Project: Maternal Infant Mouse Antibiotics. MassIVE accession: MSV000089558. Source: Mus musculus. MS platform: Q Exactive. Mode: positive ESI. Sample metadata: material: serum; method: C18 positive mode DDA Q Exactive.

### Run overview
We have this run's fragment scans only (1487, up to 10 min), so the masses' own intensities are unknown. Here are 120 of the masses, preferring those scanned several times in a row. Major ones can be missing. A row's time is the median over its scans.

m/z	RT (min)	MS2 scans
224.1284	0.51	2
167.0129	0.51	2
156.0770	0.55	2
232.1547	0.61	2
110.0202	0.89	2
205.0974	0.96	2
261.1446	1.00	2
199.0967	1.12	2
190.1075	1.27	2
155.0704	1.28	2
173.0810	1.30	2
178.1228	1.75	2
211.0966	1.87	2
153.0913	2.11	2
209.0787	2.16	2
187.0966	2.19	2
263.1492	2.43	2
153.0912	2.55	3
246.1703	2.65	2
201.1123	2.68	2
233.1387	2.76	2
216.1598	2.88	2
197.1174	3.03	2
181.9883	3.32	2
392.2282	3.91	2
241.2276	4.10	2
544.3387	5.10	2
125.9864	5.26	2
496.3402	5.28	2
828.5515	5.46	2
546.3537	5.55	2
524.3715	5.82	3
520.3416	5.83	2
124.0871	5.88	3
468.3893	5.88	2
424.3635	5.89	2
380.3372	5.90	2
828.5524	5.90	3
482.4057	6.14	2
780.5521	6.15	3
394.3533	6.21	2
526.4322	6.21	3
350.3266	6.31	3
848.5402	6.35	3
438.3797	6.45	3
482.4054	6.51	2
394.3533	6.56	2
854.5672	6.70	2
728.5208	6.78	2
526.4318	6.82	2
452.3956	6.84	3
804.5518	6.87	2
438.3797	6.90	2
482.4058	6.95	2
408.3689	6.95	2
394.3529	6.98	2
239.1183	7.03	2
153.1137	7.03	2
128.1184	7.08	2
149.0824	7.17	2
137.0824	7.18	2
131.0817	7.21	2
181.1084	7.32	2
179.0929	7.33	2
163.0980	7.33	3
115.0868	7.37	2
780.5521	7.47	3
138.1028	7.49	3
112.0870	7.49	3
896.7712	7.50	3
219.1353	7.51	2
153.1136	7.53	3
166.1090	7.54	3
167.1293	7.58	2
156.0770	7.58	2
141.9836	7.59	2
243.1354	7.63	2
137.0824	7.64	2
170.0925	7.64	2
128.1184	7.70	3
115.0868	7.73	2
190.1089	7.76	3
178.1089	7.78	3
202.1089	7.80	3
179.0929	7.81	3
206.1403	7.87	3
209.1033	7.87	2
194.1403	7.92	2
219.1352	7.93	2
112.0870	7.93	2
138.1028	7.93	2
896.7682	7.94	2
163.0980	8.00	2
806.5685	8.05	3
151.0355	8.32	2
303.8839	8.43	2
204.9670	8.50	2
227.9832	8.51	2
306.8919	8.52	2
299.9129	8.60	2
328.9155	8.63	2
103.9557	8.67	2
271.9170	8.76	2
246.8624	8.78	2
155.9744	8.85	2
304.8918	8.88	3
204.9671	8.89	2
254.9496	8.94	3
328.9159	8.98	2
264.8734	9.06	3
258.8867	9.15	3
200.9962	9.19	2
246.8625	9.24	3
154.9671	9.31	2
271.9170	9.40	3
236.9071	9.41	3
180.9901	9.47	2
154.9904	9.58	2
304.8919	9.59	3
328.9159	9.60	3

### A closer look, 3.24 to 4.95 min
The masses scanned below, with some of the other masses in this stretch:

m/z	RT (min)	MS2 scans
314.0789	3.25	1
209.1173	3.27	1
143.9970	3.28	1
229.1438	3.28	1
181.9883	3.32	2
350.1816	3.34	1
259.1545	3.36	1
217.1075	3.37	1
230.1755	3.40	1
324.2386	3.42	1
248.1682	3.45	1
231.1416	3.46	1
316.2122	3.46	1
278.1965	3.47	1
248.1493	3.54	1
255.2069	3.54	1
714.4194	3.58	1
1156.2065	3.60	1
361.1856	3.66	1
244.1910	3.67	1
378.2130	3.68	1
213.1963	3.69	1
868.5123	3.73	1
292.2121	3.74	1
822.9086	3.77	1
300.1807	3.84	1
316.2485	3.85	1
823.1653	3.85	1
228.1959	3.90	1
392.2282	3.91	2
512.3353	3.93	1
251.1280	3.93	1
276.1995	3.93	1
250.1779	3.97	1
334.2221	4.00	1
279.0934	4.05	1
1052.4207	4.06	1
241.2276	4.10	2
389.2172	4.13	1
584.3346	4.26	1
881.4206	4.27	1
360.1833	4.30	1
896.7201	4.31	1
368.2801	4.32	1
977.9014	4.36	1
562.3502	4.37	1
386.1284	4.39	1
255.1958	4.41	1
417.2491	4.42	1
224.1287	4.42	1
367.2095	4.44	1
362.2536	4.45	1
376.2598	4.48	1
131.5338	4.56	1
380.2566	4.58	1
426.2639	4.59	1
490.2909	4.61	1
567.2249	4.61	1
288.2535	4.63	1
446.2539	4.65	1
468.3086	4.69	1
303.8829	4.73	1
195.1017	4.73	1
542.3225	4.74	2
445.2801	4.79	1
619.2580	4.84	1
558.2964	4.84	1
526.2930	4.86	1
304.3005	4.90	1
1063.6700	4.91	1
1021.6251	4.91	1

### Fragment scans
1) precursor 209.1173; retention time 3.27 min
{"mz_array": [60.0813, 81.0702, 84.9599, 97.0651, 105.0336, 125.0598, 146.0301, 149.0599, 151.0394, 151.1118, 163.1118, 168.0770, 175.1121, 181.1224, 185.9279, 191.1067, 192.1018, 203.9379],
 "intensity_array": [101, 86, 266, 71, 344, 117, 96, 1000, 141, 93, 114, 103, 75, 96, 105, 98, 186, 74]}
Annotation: Likely formula C12H16O3 ([M+H]+, ion C12H17O3+).
Assigned peaks:
- m/z 191.1067 C12H15O2+
- m/z 181.1224 C11H17O2+
- m/z 163.1118 C11H15O+
- m/z 151.1118 C10H15O+
- m/z 151.0394 C8H7O3+
- m/z 149.0599 C9H9O2+
- m/z 125.0598 C7H9O2+
- m/z 105.0336 C7H5O+
- m/z 97.0651 C6H9O+
- m/z 81.0702 C6H9+

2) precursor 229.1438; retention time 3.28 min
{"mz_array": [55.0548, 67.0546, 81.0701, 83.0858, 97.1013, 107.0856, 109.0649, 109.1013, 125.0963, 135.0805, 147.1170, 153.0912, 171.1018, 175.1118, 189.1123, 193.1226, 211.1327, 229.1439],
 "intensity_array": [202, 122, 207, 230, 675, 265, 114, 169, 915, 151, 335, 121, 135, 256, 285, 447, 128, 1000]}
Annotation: Likely formula C12H20O4 ([M+H]+, ion C12H21O4+).
Assigned peaks:
- m/z 229.1439 C12H21O4+ (precursor)
- m/z 211.1327 C12H19O3+
- m/z 193.1226 C12H17O2+
- m/z 189.1123 C9H17O4+
- m/z 175.1118 C12H15O+
- m/z 171.1018 C9H15O3+
- m/z 153.0912 C9H13O2+
- m/z 147.1170 C11H15+
- m/z 135.0805 C9H11O+
- m/z 125.0963 C8H13O+
- m/z 109.1013 C8H13+
- m/z 109.0649 C7H9O+
- m/z 107.0856 C8H11+
- m/z 97.1013 C7H13+
- m/z 83.0858 C6H11+
- m/z 81.0701 C6H9+
- m/z 67.0546 C5H7+
- m/z 55.0548 C4H7+
Candidates for C12H20O4 [M+H]+, with the chance of each:
- 9-oxo-9-prop-2-enoxynonanoic acid, C=CCOC(=O)CCCCCCCC(=O)O (in silico): 0.07
- 1,5-dioxacyclotetradecane-6,14-dione, O=C1CCCCCCCC(=O)OCCCO1: 0.04
- 9,11-dioxododecanoic acid, CC(=O)CC(=O)CCCCCCCC(=O)O: 0.04
- 2-methyl-1,4-dioxacyclotridecane-5,13-dione, CC1COC(=O)CCCCCCCC(=O)O1: 0.03
- not listed: 0.82

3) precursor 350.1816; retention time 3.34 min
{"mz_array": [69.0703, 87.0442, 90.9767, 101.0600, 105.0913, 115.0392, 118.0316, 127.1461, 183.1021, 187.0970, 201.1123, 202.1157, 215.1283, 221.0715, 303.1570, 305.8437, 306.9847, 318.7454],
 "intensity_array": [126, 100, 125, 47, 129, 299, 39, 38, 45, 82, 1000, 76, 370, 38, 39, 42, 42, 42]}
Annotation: Likely formula C15H24O8 ([M+NH4]+, ion C15H28NO8+). Class: Carboxylic acids and derivatives.
Assigned peaks:
- m/z 215.1283 C11H19O4+
- m/z 201.1123 C10H17O4+
- m/z 187.0970 C9H15O4+
- m/z 183.1021 C10H15O3+
- m/z 115.0392 C5H7O3+
- m/z 105.0913 C5H13O2+
- m/z 101.0600 C5H9O2+
- m/z 87.0442 C4H7O2+
- m/z 69.0703 C5H9+
Candidates for C15H24O8 [M+NH4]+, with the chance of each:
- CC(C)(COC(=O)CCCC(=O)O)COC(=O)CCCC(=O)O (in silico): 0.09
- COC(=O)CCC(=O)OCC(C)(C)COC(=O)CCC(=O)OC (in silico): 0.04
- not listed: 0.87

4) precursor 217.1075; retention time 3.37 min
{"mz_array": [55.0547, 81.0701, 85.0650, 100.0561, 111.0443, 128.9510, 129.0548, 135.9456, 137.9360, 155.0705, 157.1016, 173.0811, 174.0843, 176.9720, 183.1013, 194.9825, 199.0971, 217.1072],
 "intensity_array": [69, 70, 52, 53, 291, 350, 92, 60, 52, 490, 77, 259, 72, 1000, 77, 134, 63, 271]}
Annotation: Tentative composition C10H17O5+. The call may need more than this one scan. Much of the strong signal is not assigned to this ion.

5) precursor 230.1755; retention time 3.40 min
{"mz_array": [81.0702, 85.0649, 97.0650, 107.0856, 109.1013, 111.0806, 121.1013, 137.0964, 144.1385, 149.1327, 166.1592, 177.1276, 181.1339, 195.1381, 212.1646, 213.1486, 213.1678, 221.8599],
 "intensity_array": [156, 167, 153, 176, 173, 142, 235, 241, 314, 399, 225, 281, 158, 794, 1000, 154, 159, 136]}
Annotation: Composition C12H24NO3+; not identified further.
Assigned peaks:
- m/z 213.1486 C12H21O3+
- m/z 212.1646 C12H22NO2+
- m/z 195.1381 C12H19O2+
- m/z 177.1276 C12H17O+
- m/z 166.1592 C11H20N+
- m/z 149.1327 C11H17+
- m/z 144.1385 C8H18NO+
- m/z 137.0964 C9H13O+
- m/z 121.1013 C9H13+
- m/z 111.0806 C7H11O+
- m/z 109.1013 C8H13+
- m/z 107.0856 C8H11+
- m/z 97.0650 C6H9O+
- m/z 85.0649 C5H9O+
- m/z 81.0702 C6H9+

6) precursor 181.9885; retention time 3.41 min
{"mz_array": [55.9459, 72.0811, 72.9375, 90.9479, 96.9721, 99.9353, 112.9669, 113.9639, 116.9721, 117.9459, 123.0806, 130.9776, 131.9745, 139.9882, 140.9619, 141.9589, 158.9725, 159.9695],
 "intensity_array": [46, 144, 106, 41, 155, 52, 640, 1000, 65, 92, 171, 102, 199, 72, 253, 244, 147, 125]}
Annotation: Likely inorganic or metal-containing ion.

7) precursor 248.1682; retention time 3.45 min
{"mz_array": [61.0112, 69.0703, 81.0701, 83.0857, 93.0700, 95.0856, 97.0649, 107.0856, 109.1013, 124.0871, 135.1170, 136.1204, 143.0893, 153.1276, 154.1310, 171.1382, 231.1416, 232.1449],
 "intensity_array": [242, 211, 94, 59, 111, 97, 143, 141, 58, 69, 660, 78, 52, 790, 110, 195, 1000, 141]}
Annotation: Composition C12H26NO2S+; not identified further.
Assigned peaks:
- m/z 231.1416 C12H23O2S+
- m/z 171.1382 C10H19O2+
- m/z 153.1276 C10H17O+
- m/z 143.0893 C8H15S+
- m/z 135.1170 C10H15+
- m/z 109.1013 C8H13+
- m/z 107.0856 C8H11+
- m/z 97.0649 C6H9O+
- m/z 95.0856 C7H11+
- m/z 93.0700 C7H9+
- m/z 83.0857 C6H11+
- m/z 81.0701 C6H9+
- m/z 69.0703 C5H9+
- m/z 61.0112 C2H5S+

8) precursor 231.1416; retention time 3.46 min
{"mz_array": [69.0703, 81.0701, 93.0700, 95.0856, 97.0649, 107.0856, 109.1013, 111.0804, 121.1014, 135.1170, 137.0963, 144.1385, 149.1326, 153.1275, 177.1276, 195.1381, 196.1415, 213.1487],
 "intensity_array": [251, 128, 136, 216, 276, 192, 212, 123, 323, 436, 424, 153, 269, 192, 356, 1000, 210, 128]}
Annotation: Composition C12H23O2S+; not identified further. A better scan would help confirm this.
Assigned peaks:
- m/z 195.1381 C12H19O2+
- m/z 177.1276 C12H17O+
- m/z 153.1275 C10H17O+
- m/z 149.1326 C11H17+
- m/z 137.0963 C9H13O+
- m/z 135.1170 C10H15+
- m/z 121.1014 C9H13+
- m/z 111.0804 C7H11O+
- m/z 109.1013 C8H13+
- m/z 107.0856 C8H11+
- m/z 97.0649 C6H9O+
- m/z 95.0856 C7H11+
- m/z 93.0700 C7H9+
- m/z 81.0701 C6H9+
- m/z 69.0703 C5H9+

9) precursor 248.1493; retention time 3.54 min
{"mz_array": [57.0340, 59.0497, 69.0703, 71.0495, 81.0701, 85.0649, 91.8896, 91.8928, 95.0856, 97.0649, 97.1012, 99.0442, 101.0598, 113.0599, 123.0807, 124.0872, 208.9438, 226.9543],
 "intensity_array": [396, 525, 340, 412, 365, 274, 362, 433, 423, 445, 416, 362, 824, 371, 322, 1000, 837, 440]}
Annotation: Likely formula C11H18O5 ([M+NH4]+, ion C11H22NO5+). A better scan would help confirm this.
Assigned peaks:
- m/z 123.0807 C8H11O+
- m/z 113.0599 C6H9O2+
- m/z 101.0598 C5H9O2+
- m/z 99.0442 C5H7O2+
- m/z 97.1012 C7H13+
- m/z 97.0649 C6H9O+
- m/z 95.0856 C7H11+
- m/z 85.0649 C5H9O+
- m/z 81.0701 C6H9+
- m/z 71.0495 C4H7O+
- m/z 69.0703 C5H9+
- m/z 59.0497 C3H7O+
- m/z 57.0340 C3H5O+

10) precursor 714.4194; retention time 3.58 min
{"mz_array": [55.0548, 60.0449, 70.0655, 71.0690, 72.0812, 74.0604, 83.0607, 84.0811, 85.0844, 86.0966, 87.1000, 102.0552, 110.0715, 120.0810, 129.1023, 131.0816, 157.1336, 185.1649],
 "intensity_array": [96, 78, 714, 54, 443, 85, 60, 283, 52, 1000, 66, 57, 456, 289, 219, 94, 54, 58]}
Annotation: Low-mass fragments fit 157.1336 C8H17N2O+, 131.0816 C5H11N2O2+, 129.1023 C6H13N2O+, 120.0810 C8H10N+, 110.0715 C5H8N3+, 102.0552 C4H8NO2+, 86.0966 C5H12N+, 84.0811 C5H10N+, 83.0607 C4H7N2+, 74.0604 C3H8NO+, 72.0812 C4H10N+, 70.0655 C4H8N+, 60.0449 C2H6NO+.

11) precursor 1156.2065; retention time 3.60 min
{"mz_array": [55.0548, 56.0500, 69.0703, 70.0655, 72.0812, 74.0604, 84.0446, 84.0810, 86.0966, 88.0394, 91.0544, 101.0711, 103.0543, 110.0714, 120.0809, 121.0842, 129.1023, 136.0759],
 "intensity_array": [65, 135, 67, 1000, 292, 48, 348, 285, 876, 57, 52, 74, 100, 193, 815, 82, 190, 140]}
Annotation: Low-mass fragments fit 136.0759 C8H10NO+, 129.1023 C6H13N2O+, 120.0809 C8H10N+, 110.0714 C5H8N3+, 103.0543 C8H7+, 101.0711 C4H9N2O+, 91.0544 C7H7+, 88.0394 C3H6NO2+, 86.0966 C5H12N+, 84.0810 C5H10N+, 84.0446 C4H6NO+, 72.0812 C4H10N+, 70.0655 C4H8N+, 69.0703 C5H9+, 56.0500 C3H6N+.

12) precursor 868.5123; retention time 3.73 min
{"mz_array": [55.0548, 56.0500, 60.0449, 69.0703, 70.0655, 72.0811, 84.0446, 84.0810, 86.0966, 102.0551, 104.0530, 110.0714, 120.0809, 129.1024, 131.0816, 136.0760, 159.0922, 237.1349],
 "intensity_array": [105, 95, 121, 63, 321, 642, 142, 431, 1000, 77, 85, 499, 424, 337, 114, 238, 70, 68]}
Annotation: Low-mass fragments fit 159.0922 C10H11N2+, 136.0760 C8H10NO+, 131.0816 C5H11N2O2+, 129.1024 C6H13N2O+, 120.0809 C8H10N+, 110.0714 C5H8N3+, 102.0551 C4H8NO2+, 86.0966 C5H12N+, 84.0810 C5H10N+, 84.0446 C4H6NO+, 72.0811 C4H10N+, 70.0655 C4H8N+, 69.0703 C5H9+, 60.0449 C2H6NO+, 56.0500 C3H6N+, 55.0548 C4H7+.

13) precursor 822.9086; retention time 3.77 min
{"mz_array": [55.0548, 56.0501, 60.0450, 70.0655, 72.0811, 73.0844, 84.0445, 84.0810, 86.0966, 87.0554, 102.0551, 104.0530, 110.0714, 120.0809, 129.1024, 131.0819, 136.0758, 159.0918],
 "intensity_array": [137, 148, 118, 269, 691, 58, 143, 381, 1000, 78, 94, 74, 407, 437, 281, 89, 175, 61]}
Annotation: Low-mass fragments fit 159.0918 C10H11N2+, 136.0758 C8H10NO+, 131.0819 C5H11N2O2+, 129.1024 C6H13N2O+, 120.0809 C8H10N+, 110.0714 C5H8N3+, 102.0551 C4H8NO2+, 87.0554 C3H7N2O+, 86.0966 C5H12N+, 84.0810 C5H10N+, 84.0445 C4H6NO+, 72.0811 C4H10N+, 70.0655 C4H8N+, 60.0450 C2H6NO+, 55.0548 C4H7+.

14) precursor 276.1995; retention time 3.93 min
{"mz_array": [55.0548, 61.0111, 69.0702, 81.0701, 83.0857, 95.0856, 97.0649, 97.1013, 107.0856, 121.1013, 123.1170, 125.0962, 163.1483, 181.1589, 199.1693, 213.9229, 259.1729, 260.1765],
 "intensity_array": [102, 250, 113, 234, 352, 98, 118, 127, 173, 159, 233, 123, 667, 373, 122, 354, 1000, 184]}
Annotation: Tentative composition C14H30NO2S+. A better scan would help confirm this.
Assigned peaks:
- m/z 259.1729 C14H27O2S+
- m/z 199.1693 C12H23O2+
- m/z 181.1589 C12H21O+
- m/z 163.1483 C12H19+
- m/z 125.0962 C8H13O+
- m/z 123.1170 C9H15+
- m/z 121.1013 C9H13+
- m/z 107.0856 C8H11+
- m/z 97.1013 C7H13+
- m/z 97.0649 C6H9O+
- m/z 95.0856 C7H11+
- m/z 83.0857 C6H11+
- m/z 81.0701 C6H9+
- m/z 69.0702 C5H9+
- m/z 61.0111 C2H5S+
- m/z 55.0548 C4H7+

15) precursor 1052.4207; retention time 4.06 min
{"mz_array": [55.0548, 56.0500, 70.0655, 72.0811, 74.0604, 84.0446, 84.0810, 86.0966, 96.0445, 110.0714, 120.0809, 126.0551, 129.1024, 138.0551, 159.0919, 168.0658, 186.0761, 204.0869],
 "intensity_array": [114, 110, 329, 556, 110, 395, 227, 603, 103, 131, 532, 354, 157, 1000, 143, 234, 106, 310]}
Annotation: Low-mass fragments fit 168.0658 C8H10NO3+, 159.0919 C10H11N2+, 138.0551 C7H8NO2+, 129.1024 C6H13N2O+, 126.0551 C6H8NO2+, 120.0809 C8H10N+, 110.0714 C5H8N3+, 96.0445 C5H6NO+, 86.0966 C5H12N+, 84.0810 C5H10N+, 84.0446 C4H6NO+, 74.0604 C3H8NO+, 72.0811 C4H10N+, 70.0655 C4H8N+, 56.0500 C3H6N+.

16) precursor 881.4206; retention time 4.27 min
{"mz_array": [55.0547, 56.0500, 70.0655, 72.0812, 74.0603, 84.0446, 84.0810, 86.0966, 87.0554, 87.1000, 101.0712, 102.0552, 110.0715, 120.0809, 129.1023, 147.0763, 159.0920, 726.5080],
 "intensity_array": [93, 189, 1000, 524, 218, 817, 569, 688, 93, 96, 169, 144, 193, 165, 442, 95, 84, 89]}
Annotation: Low-mass fragments fit 159.0920 C10H11N2+, 147.0763 C5H11N2O3+, 129.1023 C6H13N2O+, 120.0809 C8H10N+, 110.0715 C5H8N3+, 102.0552 C4H8NO2+, 101.0712 C4H9N2O+, 87.0554 C3H7N2O+, 86.0966 C5H12N+, 84.0810 C5H10N+, 84.0446 C4H6NO+, 74.0603 C3H8NO+, 72.0812 C4H10N+, 70.0655 C4H8N+, 56.0500 C3H6N+, 55.0547 C4H7+.

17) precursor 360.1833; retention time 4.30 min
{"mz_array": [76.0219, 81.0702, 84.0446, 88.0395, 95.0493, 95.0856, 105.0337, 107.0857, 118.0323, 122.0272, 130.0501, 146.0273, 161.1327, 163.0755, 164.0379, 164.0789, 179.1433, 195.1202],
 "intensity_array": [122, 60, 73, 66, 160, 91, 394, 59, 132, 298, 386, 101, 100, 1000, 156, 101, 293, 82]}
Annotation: Candidate ion formulas, none certain: C17H30NO5S+, score 0.59. Top candidate: [M+H]+ of C17H29NO5S. If C17H30NO5S+: fragment formulas: 195.1202 C12H19S+, 179.1433 C12H19O+, 164.0379 C5H10NO3S+, 163.0755 C10H11O2+, 161.1327 C12H17+, 146.0273 C5H8NO2S+, 130.0501 C5H8NO3+, 122.0272 C3H8NO2S+, 118.0323 C4H8NOS+, 107.0857 C8H11+, 105.0337 C7H5O+, 95.0856 C7H11+, 95.0493 C6H7O+, 88.0395 C3H6NO2+, 84.0446 C4H6NO+, 81.0702 C6H9+, 76.0219 C2H6NS+.

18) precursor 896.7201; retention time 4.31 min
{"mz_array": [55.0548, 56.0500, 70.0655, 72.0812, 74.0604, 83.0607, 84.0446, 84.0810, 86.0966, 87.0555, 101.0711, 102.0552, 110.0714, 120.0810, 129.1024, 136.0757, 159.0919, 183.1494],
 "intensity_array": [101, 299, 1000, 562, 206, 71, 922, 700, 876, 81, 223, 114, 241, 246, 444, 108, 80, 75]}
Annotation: Low-mass fragments fit 159.0919 C10H11N2+, 136.0757 C8H10NO+, 129.1024 C6H13N2O+, 120.0810 C8H10N+, 110.0714 C5H8N3+, 102.0552 C4H8NO2+, 101.0711 C4H9N2O+, 87.0555 C3H7N2O+, 86.0966 C5H12N+, 84.0810 C5H10N+, 84.0446 C4H6NO+, 83.0607 C4H7N2+, 74.0604 C3H8NO+, 72.0812 C4H10N+, 70.0655 C4H8N+, 56.0500 C3H6N+.

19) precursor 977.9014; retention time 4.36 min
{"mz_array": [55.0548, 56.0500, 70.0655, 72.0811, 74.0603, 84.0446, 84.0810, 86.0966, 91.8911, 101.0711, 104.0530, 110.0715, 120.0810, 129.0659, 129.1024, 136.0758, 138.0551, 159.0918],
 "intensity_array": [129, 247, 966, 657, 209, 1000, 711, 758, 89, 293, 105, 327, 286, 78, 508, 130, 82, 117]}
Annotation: Low-mass fragments fit 159.0918 C10H11N2+, 138.0551 C7H8NO2+, 136.0758 C8H10NO+, 129.1024 C6H13N2O+, 129.0659 C5H9N2O2+, 120.0810 C8H10N+, 110.0715 C5H8N3+, 101.0711 C4H9N2O+, 86.0966 C5H12N+, 84.0810 C5H10N+, 84.0446 C4H6NO+, 74.0603 C3H8NO+, 72.0811 C4H10N+, 70.0655 C4H8N+, 56.0500 C3H6N+, 55.0548 C4H7+.

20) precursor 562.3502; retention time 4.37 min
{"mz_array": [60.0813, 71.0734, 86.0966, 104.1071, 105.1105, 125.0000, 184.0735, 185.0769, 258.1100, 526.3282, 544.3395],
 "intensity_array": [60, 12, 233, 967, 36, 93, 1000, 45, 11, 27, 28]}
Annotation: Likely the lipid PC 20:2 (C28H52NO8P, [M+H]+).
Assigned peaks:
- m/z 184.0735 C5H15NO4P+
- m/z 125.0000 C2H6O4P+
- m/z 104.1071 C5H14NO+
- m/z 86.0966 C5H12N+
- m/z 60.0813 C3H10N+

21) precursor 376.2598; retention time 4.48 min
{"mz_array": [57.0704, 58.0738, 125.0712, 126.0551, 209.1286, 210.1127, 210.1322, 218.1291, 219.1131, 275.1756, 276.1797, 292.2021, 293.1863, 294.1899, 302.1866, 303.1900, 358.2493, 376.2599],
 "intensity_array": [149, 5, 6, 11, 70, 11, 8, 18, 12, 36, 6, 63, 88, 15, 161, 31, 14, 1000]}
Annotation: [M+H]+ of C21H33N3O3, probably CC(C)(C)C(=O)Nc1cc(NC(=O)C(C)(C)C)cc(NC(=O)C(C)(C)C)c1. Class: Benzene and substituted derivatives.
Assigned peaks:
- m/z 376.2599 C21H34N3O3+ (precursor)
- m/z 358.2493 C21H32N3O2+
- m/z 302.1866 C17H24N3O2+
- m/z 293.1863 C16H25N2O3+
- m/z 292.2021 C16H26N3O2+ (piece *Nc1cc(NC(=O)C(C)(C)C)cc(NC(=O)C(C)(C)C)c1)
- m/z 275.1756 C16H23N2O2+ (piece *c1cc(NC(=O)C(C)(C)C)cc(NC(=O)C(C)(C)C)c1)
- m/z 219.1131 C12H15N2O2+
- m/z 218.1291 C12H16N3O+
- m/z 210.1127 C11H16NO3+
- m/z 209.1286 C11H17N2O2+
- m/z 126.0551 C6H8NO2+
- m/z 57.0704 C4H9+ (piece *C(C)(C)C)
Candidates for C21H33N3O3 [M+H]+, with the chance of each:
- CC(C)(C)C(=O)Nc1cc(NC(=O)C(C)(C)C)cc(NC(=O)C(C)(C)C)c1: 0.76
- not listed: 0.24

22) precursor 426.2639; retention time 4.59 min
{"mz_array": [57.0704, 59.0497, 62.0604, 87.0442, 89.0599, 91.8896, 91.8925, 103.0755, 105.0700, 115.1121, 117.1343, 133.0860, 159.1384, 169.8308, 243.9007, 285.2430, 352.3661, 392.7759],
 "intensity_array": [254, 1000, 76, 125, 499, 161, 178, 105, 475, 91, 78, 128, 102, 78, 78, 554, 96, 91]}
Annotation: Low-mass fragments fit 159.1384 C9H19O2+, 133.0860 C6H13O3+, 115.1121 C7H15O+, 105.0700 C8H9+, 103.0755 C5H11O2+, 89.0599 C4H9O2+, 87.0442 C4H7O2+, 62.0604 C2H8NO+, 59.0497 C3H7O+, 57.0704 C4H9+.

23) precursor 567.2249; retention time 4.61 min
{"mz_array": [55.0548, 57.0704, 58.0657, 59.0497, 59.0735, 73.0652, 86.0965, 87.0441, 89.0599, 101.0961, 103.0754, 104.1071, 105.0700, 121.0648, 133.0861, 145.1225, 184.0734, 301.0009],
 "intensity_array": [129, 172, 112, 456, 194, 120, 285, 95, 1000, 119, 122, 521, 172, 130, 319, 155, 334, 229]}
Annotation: Low-mass fragments fit 145.1225 C8H17O2+, 133.0861 C6H13O3+, 121.0648 C8H9O+, 105.0700 C8H9+, 104.1071 C5H14NO+, 103.0754 C5H11O2+, 101.0961 C6H13O+, 89.0599 C4H9O2+, 87.0441 C4H7O2+, 86.0965 C5H12N+, 73.0652 C4H9O+, 59.0497 C3H7O+, 58.0657 C3H8N+, 57.0704 C4H9+. Candidate ion formulas, none certain: C19H39N2O17+, score 0.20.

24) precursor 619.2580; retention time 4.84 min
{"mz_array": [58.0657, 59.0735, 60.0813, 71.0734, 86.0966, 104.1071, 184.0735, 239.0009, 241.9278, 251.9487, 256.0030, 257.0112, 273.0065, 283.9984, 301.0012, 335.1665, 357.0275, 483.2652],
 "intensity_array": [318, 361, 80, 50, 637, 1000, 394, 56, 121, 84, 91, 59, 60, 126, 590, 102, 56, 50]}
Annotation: Low-mass fragments fit 104.1071 C5H14NO+, 86.0966 C5H12N+, 60.0813 C3H10N+, 58.0657 C3H8N+.

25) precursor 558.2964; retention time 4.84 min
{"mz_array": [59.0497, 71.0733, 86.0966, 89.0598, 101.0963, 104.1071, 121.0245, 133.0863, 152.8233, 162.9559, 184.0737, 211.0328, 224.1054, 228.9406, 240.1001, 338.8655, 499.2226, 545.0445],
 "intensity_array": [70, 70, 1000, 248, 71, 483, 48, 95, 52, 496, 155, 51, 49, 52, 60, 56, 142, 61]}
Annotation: A weak lead: LPC 18:2, C26H50NO7P, [M+K]+.
Assigned peaks:
- m/z 499.2226 C23H41KO7P+
- m/z 162.9559 C2H5KO4P+
- m/z 104.1071 C5H14NO+
- m/z 101.0963 C6H13O+
- m/z 86.0966 C5H12N+
- m/z 59.0497 C3H7O+

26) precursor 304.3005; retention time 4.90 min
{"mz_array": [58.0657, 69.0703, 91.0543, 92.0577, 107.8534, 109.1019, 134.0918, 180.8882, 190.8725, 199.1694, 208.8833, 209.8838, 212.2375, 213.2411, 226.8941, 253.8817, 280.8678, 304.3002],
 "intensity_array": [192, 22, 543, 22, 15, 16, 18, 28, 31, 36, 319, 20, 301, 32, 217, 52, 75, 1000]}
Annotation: Tentatively Benzododecinium, CCCCCCCCCCCC[N+](C)(C)Cc1ccccc1 or a related isomer (C21H38N, [M]+). Class: Benzene and substituted derivatives.
Assigned peaks:
- m/z 304.3002 C21H38N+ (precursor)
- m/z 212.2375 C14H30N+
- m/z 91.0543 C7H7+
- m/z 69.0703 C5H9+
- m/z 58.0657 C3H8N+

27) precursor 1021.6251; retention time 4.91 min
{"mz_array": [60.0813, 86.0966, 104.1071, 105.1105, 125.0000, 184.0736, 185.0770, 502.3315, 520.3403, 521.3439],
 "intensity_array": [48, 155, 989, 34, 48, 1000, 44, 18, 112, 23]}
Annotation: Low-mass fragments fit 104.1071 C5H14NO+, 86.0966 C5H12N+.

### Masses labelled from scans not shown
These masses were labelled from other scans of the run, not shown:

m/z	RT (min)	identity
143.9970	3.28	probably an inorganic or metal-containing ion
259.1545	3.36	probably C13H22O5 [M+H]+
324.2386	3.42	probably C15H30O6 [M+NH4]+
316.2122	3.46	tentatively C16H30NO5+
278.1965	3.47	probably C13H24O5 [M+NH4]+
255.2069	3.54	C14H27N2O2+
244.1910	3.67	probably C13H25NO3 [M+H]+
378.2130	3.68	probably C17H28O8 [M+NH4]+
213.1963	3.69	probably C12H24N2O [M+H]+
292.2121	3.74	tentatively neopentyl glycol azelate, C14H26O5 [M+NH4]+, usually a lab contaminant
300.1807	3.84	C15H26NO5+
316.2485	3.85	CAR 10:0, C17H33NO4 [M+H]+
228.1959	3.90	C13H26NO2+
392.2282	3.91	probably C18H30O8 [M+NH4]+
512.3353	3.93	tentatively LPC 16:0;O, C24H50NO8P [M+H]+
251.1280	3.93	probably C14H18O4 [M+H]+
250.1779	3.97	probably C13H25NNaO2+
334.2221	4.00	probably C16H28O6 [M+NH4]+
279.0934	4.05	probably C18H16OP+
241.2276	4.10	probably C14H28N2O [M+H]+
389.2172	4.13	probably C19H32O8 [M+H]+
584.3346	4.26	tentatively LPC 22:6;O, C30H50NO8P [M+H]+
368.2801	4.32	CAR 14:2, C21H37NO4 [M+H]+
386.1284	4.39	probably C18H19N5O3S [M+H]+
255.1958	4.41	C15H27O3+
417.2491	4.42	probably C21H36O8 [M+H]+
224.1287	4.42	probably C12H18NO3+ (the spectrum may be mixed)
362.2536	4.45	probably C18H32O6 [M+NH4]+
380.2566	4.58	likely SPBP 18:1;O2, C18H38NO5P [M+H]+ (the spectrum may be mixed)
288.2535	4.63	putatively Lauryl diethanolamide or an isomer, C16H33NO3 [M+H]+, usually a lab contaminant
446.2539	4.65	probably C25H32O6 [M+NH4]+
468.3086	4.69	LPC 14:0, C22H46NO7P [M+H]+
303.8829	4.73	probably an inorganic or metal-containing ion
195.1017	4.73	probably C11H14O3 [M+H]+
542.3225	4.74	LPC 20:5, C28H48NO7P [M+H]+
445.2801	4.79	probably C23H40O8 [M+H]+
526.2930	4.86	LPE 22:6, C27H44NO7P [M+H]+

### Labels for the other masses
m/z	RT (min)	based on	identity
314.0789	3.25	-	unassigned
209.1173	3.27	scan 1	probably C12H16O3 [M+H]+
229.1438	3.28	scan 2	probably C12H20O4 [M+H]+
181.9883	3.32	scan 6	probably an inorganic or metal-containing ion
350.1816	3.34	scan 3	probably C15H24O8 [M+NH4]+
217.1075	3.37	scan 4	tentatively C10H17O5+ (the spectrum may be mixed)
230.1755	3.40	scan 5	C12H24NO3+
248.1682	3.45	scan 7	C12H26NO2S+
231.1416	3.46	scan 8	probably C12H23O2S+
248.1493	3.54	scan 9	probably C11H18O5 [M+NH4]+
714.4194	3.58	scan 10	unassigned
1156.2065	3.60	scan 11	unassigned
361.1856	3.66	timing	probably [M+H]+ of the molecule that gives 378.2130 (C17H28O8)
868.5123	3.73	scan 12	unassigned
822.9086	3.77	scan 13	unassigned
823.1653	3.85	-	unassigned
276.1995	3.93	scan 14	tentatively C14H30NO2S+
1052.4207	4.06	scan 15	unassigned
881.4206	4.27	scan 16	unassigned
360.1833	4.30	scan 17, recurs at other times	unassigned (perhaps background, or a peak's tail)
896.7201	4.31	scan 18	unassigned
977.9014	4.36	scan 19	unassigned
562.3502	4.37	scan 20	likely PC 20:2, C28H52NO8P [M+H]+
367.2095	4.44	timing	probably [M+Na]+ of the molecule that gives 362.2536 (C18H32O6)
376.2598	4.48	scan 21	likely CC(C)(C)C(=O)Nc1cc(NC(=O)C(C)(C)C)cc(NC(=O)C(C)(C)C)c1, C21H33N3O3 [M+H]+, usually a lab contaminant
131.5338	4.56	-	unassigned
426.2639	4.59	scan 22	unassigned
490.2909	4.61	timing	probably [M+Na]+ of the molecule that gives 468.3086 (LPC 14:0)
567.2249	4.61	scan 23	unassigned
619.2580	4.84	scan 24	unassigned
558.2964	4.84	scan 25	tentatively LPC 18:2, C26H50NO7P [M+K]+
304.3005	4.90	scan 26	tentatively Benzododecinium or an isomer, C21H38N [M]+, usually a lab contaminant
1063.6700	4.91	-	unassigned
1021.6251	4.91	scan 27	unassigned

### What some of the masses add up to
- At 3.68 min, 2 masses probably come from one molecule, C17H28O8: 378.2130 [M+NH4]+ and 361.1856 [M+H]+.
- At 4.45 min, 2 masses probably come from one molecule, C18H32O6: 362.2536 [M+NH4]+ and 367.2095 [M+Na]+.
- At 4.69 min, 2 masses probably come from one molecule, LPC 14:0 (C22H46NO7P): 468.3086 [M+H]+ and 490.2909 [M+Na]+.